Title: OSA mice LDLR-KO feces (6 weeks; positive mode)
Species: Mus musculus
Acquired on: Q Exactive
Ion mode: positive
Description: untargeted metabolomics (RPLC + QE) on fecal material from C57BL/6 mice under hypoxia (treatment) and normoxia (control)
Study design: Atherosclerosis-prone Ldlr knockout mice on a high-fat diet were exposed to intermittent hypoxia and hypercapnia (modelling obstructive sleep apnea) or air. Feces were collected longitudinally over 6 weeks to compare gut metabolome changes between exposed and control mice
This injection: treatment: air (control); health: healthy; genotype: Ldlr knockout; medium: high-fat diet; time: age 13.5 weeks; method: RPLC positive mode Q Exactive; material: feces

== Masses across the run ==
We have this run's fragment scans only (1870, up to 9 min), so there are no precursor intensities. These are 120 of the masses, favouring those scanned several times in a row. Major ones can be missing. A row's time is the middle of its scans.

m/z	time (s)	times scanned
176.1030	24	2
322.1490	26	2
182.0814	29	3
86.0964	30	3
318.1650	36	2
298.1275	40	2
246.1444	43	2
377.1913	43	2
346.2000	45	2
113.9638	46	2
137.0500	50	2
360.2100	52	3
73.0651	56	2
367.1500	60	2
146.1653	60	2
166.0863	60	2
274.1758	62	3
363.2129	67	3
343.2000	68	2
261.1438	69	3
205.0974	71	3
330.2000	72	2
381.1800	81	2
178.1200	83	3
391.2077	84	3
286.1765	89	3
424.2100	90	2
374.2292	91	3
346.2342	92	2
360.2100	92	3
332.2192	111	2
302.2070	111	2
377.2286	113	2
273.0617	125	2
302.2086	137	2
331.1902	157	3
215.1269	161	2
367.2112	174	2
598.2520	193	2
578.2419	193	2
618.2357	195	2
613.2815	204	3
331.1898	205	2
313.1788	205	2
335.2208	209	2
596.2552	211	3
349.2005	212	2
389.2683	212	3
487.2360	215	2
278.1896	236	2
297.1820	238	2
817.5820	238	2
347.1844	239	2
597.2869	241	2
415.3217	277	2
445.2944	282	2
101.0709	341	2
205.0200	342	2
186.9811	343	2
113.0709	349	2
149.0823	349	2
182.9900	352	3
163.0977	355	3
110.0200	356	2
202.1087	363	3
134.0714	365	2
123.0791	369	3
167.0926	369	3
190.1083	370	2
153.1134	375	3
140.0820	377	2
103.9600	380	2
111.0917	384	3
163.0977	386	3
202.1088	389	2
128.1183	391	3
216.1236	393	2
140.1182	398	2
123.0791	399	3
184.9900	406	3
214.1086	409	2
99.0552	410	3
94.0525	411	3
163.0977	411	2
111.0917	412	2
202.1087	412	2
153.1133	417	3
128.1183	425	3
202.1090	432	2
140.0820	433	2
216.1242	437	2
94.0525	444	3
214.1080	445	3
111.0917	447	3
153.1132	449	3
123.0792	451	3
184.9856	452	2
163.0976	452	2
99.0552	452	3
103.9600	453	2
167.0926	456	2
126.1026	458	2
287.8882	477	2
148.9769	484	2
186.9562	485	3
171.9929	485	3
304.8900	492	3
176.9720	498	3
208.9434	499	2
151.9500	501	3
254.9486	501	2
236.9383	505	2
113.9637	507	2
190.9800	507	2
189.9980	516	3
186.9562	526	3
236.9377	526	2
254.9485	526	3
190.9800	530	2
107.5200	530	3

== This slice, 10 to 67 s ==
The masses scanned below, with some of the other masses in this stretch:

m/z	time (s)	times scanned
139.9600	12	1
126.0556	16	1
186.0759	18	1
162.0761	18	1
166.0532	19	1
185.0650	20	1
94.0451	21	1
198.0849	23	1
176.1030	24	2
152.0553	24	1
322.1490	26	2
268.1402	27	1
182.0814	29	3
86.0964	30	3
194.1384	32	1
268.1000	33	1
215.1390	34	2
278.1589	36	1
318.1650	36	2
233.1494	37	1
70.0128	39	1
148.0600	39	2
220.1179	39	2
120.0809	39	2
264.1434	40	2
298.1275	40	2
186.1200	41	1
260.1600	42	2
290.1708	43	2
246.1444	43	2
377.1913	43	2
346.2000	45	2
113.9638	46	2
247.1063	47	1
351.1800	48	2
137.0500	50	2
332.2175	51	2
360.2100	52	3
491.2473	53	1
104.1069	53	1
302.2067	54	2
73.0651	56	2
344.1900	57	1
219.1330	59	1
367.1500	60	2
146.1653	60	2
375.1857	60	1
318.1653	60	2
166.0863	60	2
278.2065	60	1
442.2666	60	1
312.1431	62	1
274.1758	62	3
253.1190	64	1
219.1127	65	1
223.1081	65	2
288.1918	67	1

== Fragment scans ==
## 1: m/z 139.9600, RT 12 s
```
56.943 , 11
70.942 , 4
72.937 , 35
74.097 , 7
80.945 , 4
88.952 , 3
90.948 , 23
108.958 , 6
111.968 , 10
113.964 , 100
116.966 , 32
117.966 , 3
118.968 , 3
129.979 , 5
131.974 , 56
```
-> Likely inorganic or metal-containing ion.

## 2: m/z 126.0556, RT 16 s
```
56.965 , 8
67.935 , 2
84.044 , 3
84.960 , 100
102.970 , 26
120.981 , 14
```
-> Best ion formula, uncertain: C6H8NO2+. Possibly formed in the source. Much of the strong signal is not assigned to this ion.

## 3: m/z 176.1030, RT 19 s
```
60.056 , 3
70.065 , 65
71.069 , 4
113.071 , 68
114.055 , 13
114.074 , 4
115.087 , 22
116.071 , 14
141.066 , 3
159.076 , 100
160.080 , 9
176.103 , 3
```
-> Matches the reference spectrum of Citrulline. Formula C6H13N3O3, ion [M+H]+, structure NC(=O)NCCCC(N)C(=O)O. Compound class: Organic acids and derivatives > Carboxylic acids and derivatives.
Assigned peaks:
- 70.065 = C4H8N+
- 113.071 = C5H9N2O+ (CH5NO2 lost)
- 114.055 = C5H8NO2+ (CH6N2O lost)
- 115.087 = C5H11N2O+ (CH3NO2 lost)
- 116.071 = C5H10NO2+ (piece *CCCC(N)C(=O)O)
- 141.066 = C6H9N2O2+ (H2O + NH3 lost)
- 159.076 = C6H11N2O3+ (NH3 lost)
- 176.103 = C6H14N3O3+ (precursor)

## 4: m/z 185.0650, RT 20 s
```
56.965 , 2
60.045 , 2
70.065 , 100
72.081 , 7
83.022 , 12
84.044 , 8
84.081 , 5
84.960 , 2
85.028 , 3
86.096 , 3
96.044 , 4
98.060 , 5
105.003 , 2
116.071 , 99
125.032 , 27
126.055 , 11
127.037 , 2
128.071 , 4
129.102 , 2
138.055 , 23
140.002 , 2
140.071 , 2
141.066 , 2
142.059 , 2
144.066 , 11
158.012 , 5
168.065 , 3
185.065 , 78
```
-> Fragments with one fitting formula: 116.071 C5H10NO2+, 84.044 C4H6NO+.

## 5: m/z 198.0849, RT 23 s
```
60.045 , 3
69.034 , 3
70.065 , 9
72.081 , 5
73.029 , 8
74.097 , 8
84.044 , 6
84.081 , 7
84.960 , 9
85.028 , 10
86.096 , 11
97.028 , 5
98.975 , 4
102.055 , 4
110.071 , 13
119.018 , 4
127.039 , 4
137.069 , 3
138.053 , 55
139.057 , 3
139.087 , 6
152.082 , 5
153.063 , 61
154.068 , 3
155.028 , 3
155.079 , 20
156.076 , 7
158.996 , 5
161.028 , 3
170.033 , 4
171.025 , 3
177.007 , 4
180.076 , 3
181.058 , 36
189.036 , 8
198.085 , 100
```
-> Appears at about the same time as scan 3, and together they fit one molecule, C6H13N3O3, as [M+H]+ there and [M+Na]+ here. Likely Citrulline, NC(=O)NCCCC(N)C(=O)O (C6H13N3O3, [M+Na]+). Likely class: Carboxylic acids and derivatives.
Ranked candidates for C6H13N3O3 [M+Na]+:
- Citrulline, NC(=O)NCCCC(N)C(=O)O (0.83)
- other (0.17)
Assigned peaks:
- 60.045 = C2H6NO+
- 69.034 = C4H5O+
- 70.065 = C4H8N+
- 72.081 = C4H10N+
- 73.029 = C3H5O2+
- 74.097 = C4H12N+
- 84.044 = C4H6NO+
- 84.081 = C5H10N+
- 85.028 = C4H5O2+
- 86.096 = C5H12N+
- 97.028 = C5H5O2+
- 102.055 = C4H8NO2+ (piece *CCC(N)C(=O)O)
- 110.071 = C5H8N3+
- 137.069 = C5H10N2NaO+ (CH3NO2 lost)
- 138.053 = C5H9NNaO2+ (CH4N2O lost)
- 153.063 = C5H10N2NaO2+ (CH3NO lost)
- 155.079 = C5H12N2NaO2+ (HNCO lost)
- 156.076 = C6H10N3O2+
- 181.058 = C6H10N2NaO3+ (NH3 lost)
- 198.085 = C6H13N3NaO3+ (precursor)

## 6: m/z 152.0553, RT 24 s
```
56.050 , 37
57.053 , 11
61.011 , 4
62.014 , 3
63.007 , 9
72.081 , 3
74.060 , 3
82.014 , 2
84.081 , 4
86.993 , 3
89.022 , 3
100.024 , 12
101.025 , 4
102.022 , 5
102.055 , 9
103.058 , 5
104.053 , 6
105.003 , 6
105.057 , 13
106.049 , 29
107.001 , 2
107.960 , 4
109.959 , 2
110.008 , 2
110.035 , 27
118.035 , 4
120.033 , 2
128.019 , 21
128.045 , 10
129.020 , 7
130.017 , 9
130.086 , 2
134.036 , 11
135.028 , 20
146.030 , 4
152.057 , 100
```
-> Neutral losses: CH4S to 104.053. Fragments with one fitting formula: 106.049 C3H8NO3+, 102.055 C4H8NO2+, 89.022 C3H5O3+, 74.060 C3H8NO+.

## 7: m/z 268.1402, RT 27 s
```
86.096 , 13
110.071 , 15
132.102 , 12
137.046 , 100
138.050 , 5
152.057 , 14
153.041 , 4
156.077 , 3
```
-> Fragments with one fitting formula: 86.096 C5H12N+.

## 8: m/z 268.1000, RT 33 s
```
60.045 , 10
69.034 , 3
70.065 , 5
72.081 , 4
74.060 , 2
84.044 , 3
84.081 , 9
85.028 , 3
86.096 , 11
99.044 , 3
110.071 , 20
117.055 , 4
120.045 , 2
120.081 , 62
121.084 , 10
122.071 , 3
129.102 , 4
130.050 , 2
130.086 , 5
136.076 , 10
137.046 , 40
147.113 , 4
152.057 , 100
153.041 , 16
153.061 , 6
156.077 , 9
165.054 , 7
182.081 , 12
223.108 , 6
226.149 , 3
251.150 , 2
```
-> Fragments with one fitting formula: 120.081 C8H10N+, 86.096 C5H12N+, 84.081 C5H10N+, 60.045 C2H6NO+.

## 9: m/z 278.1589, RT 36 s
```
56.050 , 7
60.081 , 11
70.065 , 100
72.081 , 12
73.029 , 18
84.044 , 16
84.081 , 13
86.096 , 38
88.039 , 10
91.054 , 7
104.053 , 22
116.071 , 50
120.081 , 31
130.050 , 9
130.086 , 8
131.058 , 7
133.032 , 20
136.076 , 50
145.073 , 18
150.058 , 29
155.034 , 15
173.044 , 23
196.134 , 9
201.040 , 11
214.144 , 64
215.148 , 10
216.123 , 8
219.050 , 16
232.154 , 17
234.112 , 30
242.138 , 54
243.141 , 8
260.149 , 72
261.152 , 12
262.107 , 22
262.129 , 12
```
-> Best ion formula, uncertain: C12H24NO6+.
Assigned peaks:
- 56.050 = C3H6N+
- 60.081 = C3H10N+
- 70.065 = C4H8N+
- 72.081 = C4H10N+
- 73.029 = C3H5O2+
- 84.044 = C4H6NO+
- 84.081 = C5H10N+
- 86.096 = C5H12N+
- 88.039 = C3H6NO2+
- 91.054 = C7H7+
- 116.071 = C5H10NO2+
- 120.081 = C8H10N+
- 130.050 = C5H8NO3+
- 130.086 = C6H12NO2+
- 136.076 = C8H10NO+
- 196.134 = C11H18NO2+
- 214.144 = C11H20NO3+ (CH2O2 + H2O lost)
- 216.123 = C10H18NO4+ (C2H6O2 lost)
- 232.154 = C11H22NO4+ (CH2O2 lost)
- 242.138 = C12H20NO4+ (2 H2O lost)
- 260.149 = C12H22NO5+ (H2O lost)
- 262.129 = C11H20NO6+ (CH4 lost)

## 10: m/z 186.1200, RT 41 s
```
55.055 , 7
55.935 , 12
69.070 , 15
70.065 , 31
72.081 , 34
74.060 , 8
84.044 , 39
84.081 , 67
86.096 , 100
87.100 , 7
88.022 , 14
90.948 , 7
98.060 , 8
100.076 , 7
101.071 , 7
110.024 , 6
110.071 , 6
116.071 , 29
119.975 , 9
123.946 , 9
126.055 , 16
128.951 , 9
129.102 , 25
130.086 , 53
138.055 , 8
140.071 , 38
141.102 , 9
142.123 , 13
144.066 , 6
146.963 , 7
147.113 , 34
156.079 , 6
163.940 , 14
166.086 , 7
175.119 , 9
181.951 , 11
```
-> Fragments with one fitting formula: 86.096 C5H12N+, 74.060 C3H8NO+, 72.081 C4H10N+.

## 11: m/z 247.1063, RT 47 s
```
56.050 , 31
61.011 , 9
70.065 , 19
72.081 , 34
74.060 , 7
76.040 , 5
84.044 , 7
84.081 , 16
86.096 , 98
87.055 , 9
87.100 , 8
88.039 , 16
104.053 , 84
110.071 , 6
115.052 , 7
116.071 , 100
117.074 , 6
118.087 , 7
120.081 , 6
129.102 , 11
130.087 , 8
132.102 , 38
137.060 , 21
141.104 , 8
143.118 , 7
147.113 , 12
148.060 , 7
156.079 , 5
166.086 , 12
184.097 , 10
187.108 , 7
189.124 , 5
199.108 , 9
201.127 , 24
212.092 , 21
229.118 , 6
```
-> Fragments with one fitting formula: 120.081 C8H10N+, 118.087 C5H12NO2+, 116.071 C5H10NO2+, 88.039 C3H6NO2+, 87.055 C3H7N2O+, 86.096 C5H12N+, 84.081 C5H10N+, 84.044 C4H6NO+, 74.060 C3H8NO+, 72.081 C4H10N+, 70.065 C4H8N+, 56.050 C3H6N+.

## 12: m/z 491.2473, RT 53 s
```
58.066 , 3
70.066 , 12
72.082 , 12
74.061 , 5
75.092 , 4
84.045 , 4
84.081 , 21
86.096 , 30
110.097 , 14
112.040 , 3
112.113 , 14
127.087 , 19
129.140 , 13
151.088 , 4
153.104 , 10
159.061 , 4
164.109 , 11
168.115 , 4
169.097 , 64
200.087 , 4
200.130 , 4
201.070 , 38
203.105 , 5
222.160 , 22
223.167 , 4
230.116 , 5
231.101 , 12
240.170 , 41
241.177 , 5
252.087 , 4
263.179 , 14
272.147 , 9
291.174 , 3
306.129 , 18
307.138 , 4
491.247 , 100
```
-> Fragments with one fitting formula: 112.113 C7H14N+, 112.040 C5H6NO2+, 110.097 C7H12N+, 86.096 C5H12N+, 84.081 C5H10N+, 84.045 C4H6NO+, 75.092 C3H11N2+, 74.061 C3H8NO+, 72.082 C4H10N+, 70.066 C4H8N+, 58.066 C3H8N+.

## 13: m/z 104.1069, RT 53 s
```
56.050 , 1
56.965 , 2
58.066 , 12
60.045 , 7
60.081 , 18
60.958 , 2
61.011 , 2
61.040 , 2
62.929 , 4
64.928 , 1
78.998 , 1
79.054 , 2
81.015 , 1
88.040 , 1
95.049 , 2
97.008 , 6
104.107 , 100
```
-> Likely Choline, C[N+](C)(C)CCO (C5H14NO, [M]+). Likely class: Organonitrogen compounds.
Ranked candidates for C5H14NO [M]+:
- Choline, C[N+](C)(C)CCO (0.90)
- other (0.10)
Assigned peaks:
- 58.066 = C3H8N+ dimethyliminium
- 60.045 = C2H6NO+ (C3H8 lost)
- 60.081 = C3H10N+ protonated trimethylamine
- 104.107 = C5H14NO+ (precursor)

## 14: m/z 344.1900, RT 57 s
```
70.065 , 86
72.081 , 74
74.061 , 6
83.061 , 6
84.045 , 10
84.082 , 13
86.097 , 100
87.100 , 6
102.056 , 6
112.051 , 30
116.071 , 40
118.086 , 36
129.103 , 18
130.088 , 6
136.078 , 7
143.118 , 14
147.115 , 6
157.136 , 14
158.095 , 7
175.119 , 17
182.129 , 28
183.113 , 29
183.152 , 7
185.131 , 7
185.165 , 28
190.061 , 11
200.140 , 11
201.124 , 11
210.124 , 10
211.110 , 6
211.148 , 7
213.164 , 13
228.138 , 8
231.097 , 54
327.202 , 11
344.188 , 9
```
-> Fragments with one fitting formula: 118.086 C5H12NO2+, 116.071 C5H10NO2+, 102.056 C4H8NO2+, 86.097 C5H12N+, 84.082 C5H10N+, 84.045 C4H6NO+, 83.061 C4H7N2+, 74.061 C3H8NO+, 72.081 C4H10N+, 70.065 C4H8N+.

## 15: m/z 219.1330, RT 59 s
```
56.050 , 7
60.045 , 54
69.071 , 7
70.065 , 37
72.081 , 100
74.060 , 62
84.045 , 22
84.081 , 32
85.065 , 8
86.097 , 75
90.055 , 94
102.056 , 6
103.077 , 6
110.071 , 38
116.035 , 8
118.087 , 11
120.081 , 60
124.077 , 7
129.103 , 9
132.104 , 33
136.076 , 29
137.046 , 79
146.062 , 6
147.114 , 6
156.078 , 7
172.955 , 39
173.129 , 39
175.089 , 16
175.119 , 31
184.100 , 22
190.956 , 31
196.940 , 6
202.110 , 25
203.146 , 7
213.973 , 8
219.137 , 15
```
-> Ion C9H19N2O4+, likely [M+H]+ of C9H18N2O4; structure open. Likely class: Carboxylic acids and derivatives.
Assigned peaks:
- 56.050 = C3H6N+
- 60.045 = C2H6NO+
- 69.071 = C5H9+
- 70.065 = C4H8N+
- 72.081 = C4H10N+
- 74.060 = C3H8NO+
- 84.045 = C4H6NO+
- 84.081 = C5H10N+
- 85.065 = C5H9O+
- 86.097 = C5H12N+
- 90.055 = C3H8NO2+
- 102.056 = C4H8NO2+
- 103.077 = C5H11O2+
- 116.035 = C4H6NO3+
- 118.087 = C5H12NO2+
- 120.081 = C8H10N+
- 129.103 = C6H13N2O+ (C3H6O3 lost)
- 136.076 = C8H10NO+
- 137.046 = C7H7NO2+•
- 173.129 = C8H17N2O2+ (CH2O2 lost)

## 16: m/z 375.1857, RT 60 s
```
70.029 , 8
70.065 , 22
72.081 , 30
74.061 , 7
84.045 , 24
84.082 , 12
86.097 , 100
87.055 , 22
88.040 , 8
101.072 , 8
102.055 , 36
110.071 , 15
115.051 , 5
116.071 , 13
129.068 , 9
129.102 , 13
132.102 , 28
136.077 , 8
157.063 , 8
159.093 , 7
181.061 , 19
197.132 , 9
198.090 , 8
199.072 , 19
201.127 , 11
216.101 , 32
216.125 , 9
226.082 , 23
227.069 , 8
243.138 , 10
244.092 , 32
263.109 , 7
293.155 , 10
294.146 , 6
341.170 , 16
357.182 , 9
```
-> [M+H]+ of C15H26N4O7; a weak lead is Asn-Glu-Ile, CCC(C)C(NC(=O)C(CCC(=O)O)NC(=O)C(N)CC(N)=O)C(=O)O or something close to it. Likely class: Polypeptides.
Ranked candidates for C15H26N4O7 [M+H]+:
- Asn-Glu-Ile, CCC(C)C(NC(=O)C(CCC(=O)O)NC(=O)C(N)CC(N)=O)C(=O)O (0.34)
- Asn-Glu-Leu, CC(C)CC(NC(=O)C(CCC(=O)O)NC(=O)C(N)CC(N)=O)C(=O)O (0.03)
- other (0.63)
Assigned peaks:
- 70.029 = C3H4NO+
- 70.065 = C4H8N+
- 72.081 = C4H10N+
- 74.061 = C3H8NO+
- 84.045 = C4H6NO+
- 84.082 = C5H10N+
- 86.097 = C5H12N+
- 87.055 = C3H7N2O+
- 88.040 = C3H6NO2+
- 101.072 = C4H9N2O+
- 102.055 = C4H8NO2+
- 110.071 = C5H8N3+
- 115.051 = C4H7N2O2+
- 116.071 = C5H10NO2+
- 129.102 = C6H13N2O+
- 132.102 = C6H14NO2+
- 181.061 = C8H9N2O3+
- 199.072 = C8H11N2O4+
- 216.101 = C13H14NO2+
- 226.082 = C9H12N3O4+
- 244.092 = C9H14N3O5+
- 294.146 = C14H20N3O4+

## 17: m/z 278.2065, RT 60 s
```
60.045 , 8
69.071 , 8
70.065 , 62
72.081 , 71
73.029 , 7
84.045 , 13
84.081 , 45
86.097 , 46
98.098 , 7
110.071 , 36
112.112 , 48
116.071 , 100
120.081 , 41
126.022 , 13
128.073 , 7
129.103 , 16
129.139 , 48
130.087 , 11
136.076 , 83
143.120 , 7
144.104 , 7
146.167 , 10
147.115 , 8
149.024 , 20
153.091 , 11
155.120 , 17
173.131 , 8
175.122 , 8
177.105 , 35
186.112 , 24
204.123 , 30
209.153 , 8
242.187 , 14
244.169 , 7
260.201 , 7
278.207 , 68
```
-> Formula candidates: C12H28N3O4+, score 0.12. Neutral losses: 2 H2O to 242.187. Fragments with one fitting formula: 129.139 C7H17N2+, 116.071 C5H10NO2+, 112.112 C7H14N+, 98.098 C6H12N+, 86.097 C5H12N+, 84.081 C5H10N+, 73.029 C3H5O2+, 72.081 C4H10N+, 70.065 C4H8N+, 69.071 C5H9+, 60.045 C2H6NO+.

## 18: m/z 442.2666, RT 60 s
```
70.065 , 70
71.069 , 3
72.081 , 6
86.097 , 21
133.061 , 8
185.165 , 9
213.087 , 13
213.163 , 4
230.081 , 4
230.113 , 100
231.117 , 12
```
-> Ion C20H36N5O6+, likely [M+H]+ of C20H35N5O6; structure open.
Ranked candidates for C20H35N5O6 [M+H]+:
- CC(C)CC(N)C(=O)NC(C(=O)N1CCCC1C(=O)NC(CC(N)=O)C(=O)O)C(C)C (in silico) (0.07)
- CCC(C)C(N)C(=O)NC(C(=O)N1CCCC1C(=O)NC(CC(N)=O)C(=O)O)C(C)C (in silico) (0.04)
- other (0.89)
Assigned peaks:
- 70.065 = C4H8N+
- 72.081 = C4H10N+
- 86.097 = C5H12N+
- 133.061 = C4H9N2O3+
- 185.165 = C10H21N2O+
- 213.087 = C9H13N2O4+
- 230.081 = C13H12NO3+
- 230.113 = C9H16N3O4+

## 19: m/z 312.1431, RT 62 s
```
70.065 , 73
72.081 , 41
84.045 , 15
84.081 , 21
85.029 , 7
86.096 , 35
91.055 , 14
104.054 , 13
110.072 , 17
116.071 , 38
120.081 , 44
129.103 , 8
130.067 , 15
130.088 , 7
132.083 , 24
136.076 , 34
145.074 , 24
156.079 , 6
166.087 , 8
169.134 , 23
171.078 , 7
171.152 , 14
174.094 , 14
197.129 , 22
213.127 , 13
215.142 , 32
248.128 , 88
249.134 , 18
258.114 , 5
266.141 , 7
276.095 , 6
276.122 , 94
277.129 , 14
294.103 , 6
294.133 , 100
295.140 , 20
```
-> Ion C15H22NO6+, likely [M+H]+ of C15H21NO6; structure open.
Assigned peaks:
- 70.065 = C4H8N+
- 72.081 = C4H10N+
- 84.045 = C4H6NO+
- 84.081 = C5H10N+
- 85.029 = C4H5O2+
- 86.096 = C5H12N+
- 91.055 = C7H7+
- 116.071 = C5H10NO2+
- 120.081 = C8H10N+
- 136.076 = C8H10NO+
- 166.087 = C9H12NO2+
- 248.128 = C14H18NO3+ (CH2O2 + H2O lost)
- 258.114 = C15H16NO3+ (3 H2O lost)
- 276.122 = C15H18NO4+ (2 H2O lost)
- 294.133 = C15H20NO5+ (H2O lost)
- 295.140 = C15H21NO5+•

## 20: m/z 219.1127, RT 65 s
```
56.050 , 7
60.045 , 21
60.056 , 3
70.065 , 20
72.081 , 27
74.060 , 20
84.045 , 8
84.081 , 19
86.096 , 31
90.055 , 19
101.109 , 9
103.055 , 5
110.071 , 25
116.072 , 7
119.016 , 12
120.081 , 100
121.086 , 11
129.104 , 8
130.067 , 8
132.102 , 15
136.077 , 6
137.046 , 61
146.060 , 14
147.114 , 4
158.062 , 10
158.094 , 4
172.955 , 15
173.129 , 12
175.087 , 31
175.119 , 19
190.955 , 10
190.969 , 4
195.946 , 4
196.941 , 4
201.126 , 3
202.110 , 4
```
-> Ion formula C12H15N2O2+; adduct and structure open. Another ion of the same compound would help confirm this.
Assigned peaks:
- 56.050 = C3H6N+
- 60.045 = C2H6NO+
- 70.065 = C4H8N+
- 72.081 = C4H10N+
- 74.060 = C3H8NO+
- 84.045 = C4H6NO+
- 84.081 = C5H10N+
- 90.055 = C3H8NO2+
- 103.055 = C8H7+
- 116.072 = C5H10NO2+
- 120.081 = C8H10N+ (C4H5NO2 lost)
- 136.077 = C8H10NO+ (C4H5NO lost)
- 137.046 = C7H7NO2+•
- 146.060 = C9H8NO+ (C3H7NO lost)
- 175.087 = C10H11N2O+ (C2H4O lost)

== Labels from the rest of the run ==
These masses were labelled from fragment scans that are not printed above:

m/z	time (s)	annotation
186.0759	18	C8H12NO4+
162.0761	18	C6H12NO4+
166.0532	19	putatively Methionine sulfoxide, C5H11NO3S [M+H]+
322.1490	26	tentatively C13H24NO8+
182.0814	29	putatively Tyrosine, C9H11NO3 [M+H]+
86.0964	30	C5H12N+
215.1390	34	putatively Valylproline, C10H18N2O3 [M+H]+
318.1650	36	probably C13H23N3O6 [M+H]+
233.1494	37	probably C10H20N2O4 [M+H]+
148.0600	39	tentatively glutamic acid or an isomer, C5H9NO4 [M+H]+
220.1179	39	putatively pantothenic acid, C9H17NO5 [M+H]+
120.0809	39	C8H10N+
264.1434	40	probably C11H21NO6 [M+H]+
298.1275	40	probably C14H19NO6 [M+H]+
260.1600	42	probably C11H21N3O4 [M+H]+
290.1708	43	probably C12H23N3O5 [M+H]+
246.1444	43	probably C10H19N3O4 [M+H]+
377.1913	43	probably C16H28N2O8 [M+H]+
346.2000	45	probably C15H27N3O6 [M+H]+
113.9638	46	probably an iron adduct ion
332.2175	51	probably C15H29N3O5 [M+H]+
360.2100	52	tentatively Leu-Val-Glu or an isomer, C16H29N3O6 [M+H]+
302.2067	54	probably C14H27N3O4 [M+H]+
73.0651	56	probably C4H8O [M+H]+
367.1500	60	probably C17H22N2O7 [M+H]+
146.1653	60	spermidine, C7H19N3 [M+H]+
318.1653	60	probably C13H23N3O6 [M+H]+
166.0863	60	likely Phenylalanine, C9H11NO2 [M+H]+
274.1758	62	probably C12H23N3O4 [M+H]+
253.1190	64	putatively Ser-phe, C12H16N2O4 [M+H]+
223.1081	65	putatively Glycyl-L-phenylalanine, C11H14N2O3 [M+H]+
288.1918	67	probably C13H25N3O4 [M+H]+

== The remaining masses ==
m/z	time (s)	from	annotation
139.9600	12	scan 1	probably an inorganic or metal-containing ion
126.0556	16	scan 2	tentatively C6H8NO2+ (the spectrum may be mixed)
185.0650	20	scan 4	unlabelled
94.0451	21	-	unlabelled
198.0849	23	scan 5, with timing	probably [M+Na]+ of the molecule that gives 176.1030 (putatively Citrulline)
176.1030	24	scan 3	putatively Citrulline, C6H13N3O3 [M+H]+
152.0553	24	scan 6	unlabelled
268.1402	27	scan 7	unlabelled
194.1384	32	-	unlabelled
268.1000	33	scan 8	unlabelled
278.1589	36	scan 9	tentatively C12H24NO6+
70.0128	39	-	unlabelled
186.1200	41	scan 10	unlabelled
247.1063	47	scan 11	unlabelled
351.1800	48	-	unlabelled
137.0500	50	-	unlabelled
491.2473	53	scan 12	unlabelled
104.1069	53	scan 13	likely Choline, C5H14NO [M]+
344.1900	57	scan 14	unlabelled
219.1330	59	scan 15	probably C9H18N2O4 [M+H]+
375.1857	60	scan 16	tentatively Asn-Glu-Ile or an isomer, C15H26N4O7 [M+H]+
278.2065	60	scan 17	unlabelled
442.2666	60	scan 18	probably C20H35N5O6 [M+H]+
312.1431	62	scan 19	probably C15H21NO6 [M+H]+
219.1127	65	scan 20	probably C12H15N2O2+

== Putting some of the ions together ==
- At 24 s, 2 masses probably come from one molecule, putatively Citrulline (C6H13N3O3): 176.1030 [M+H]+ and 198.0849 [M+Na]+.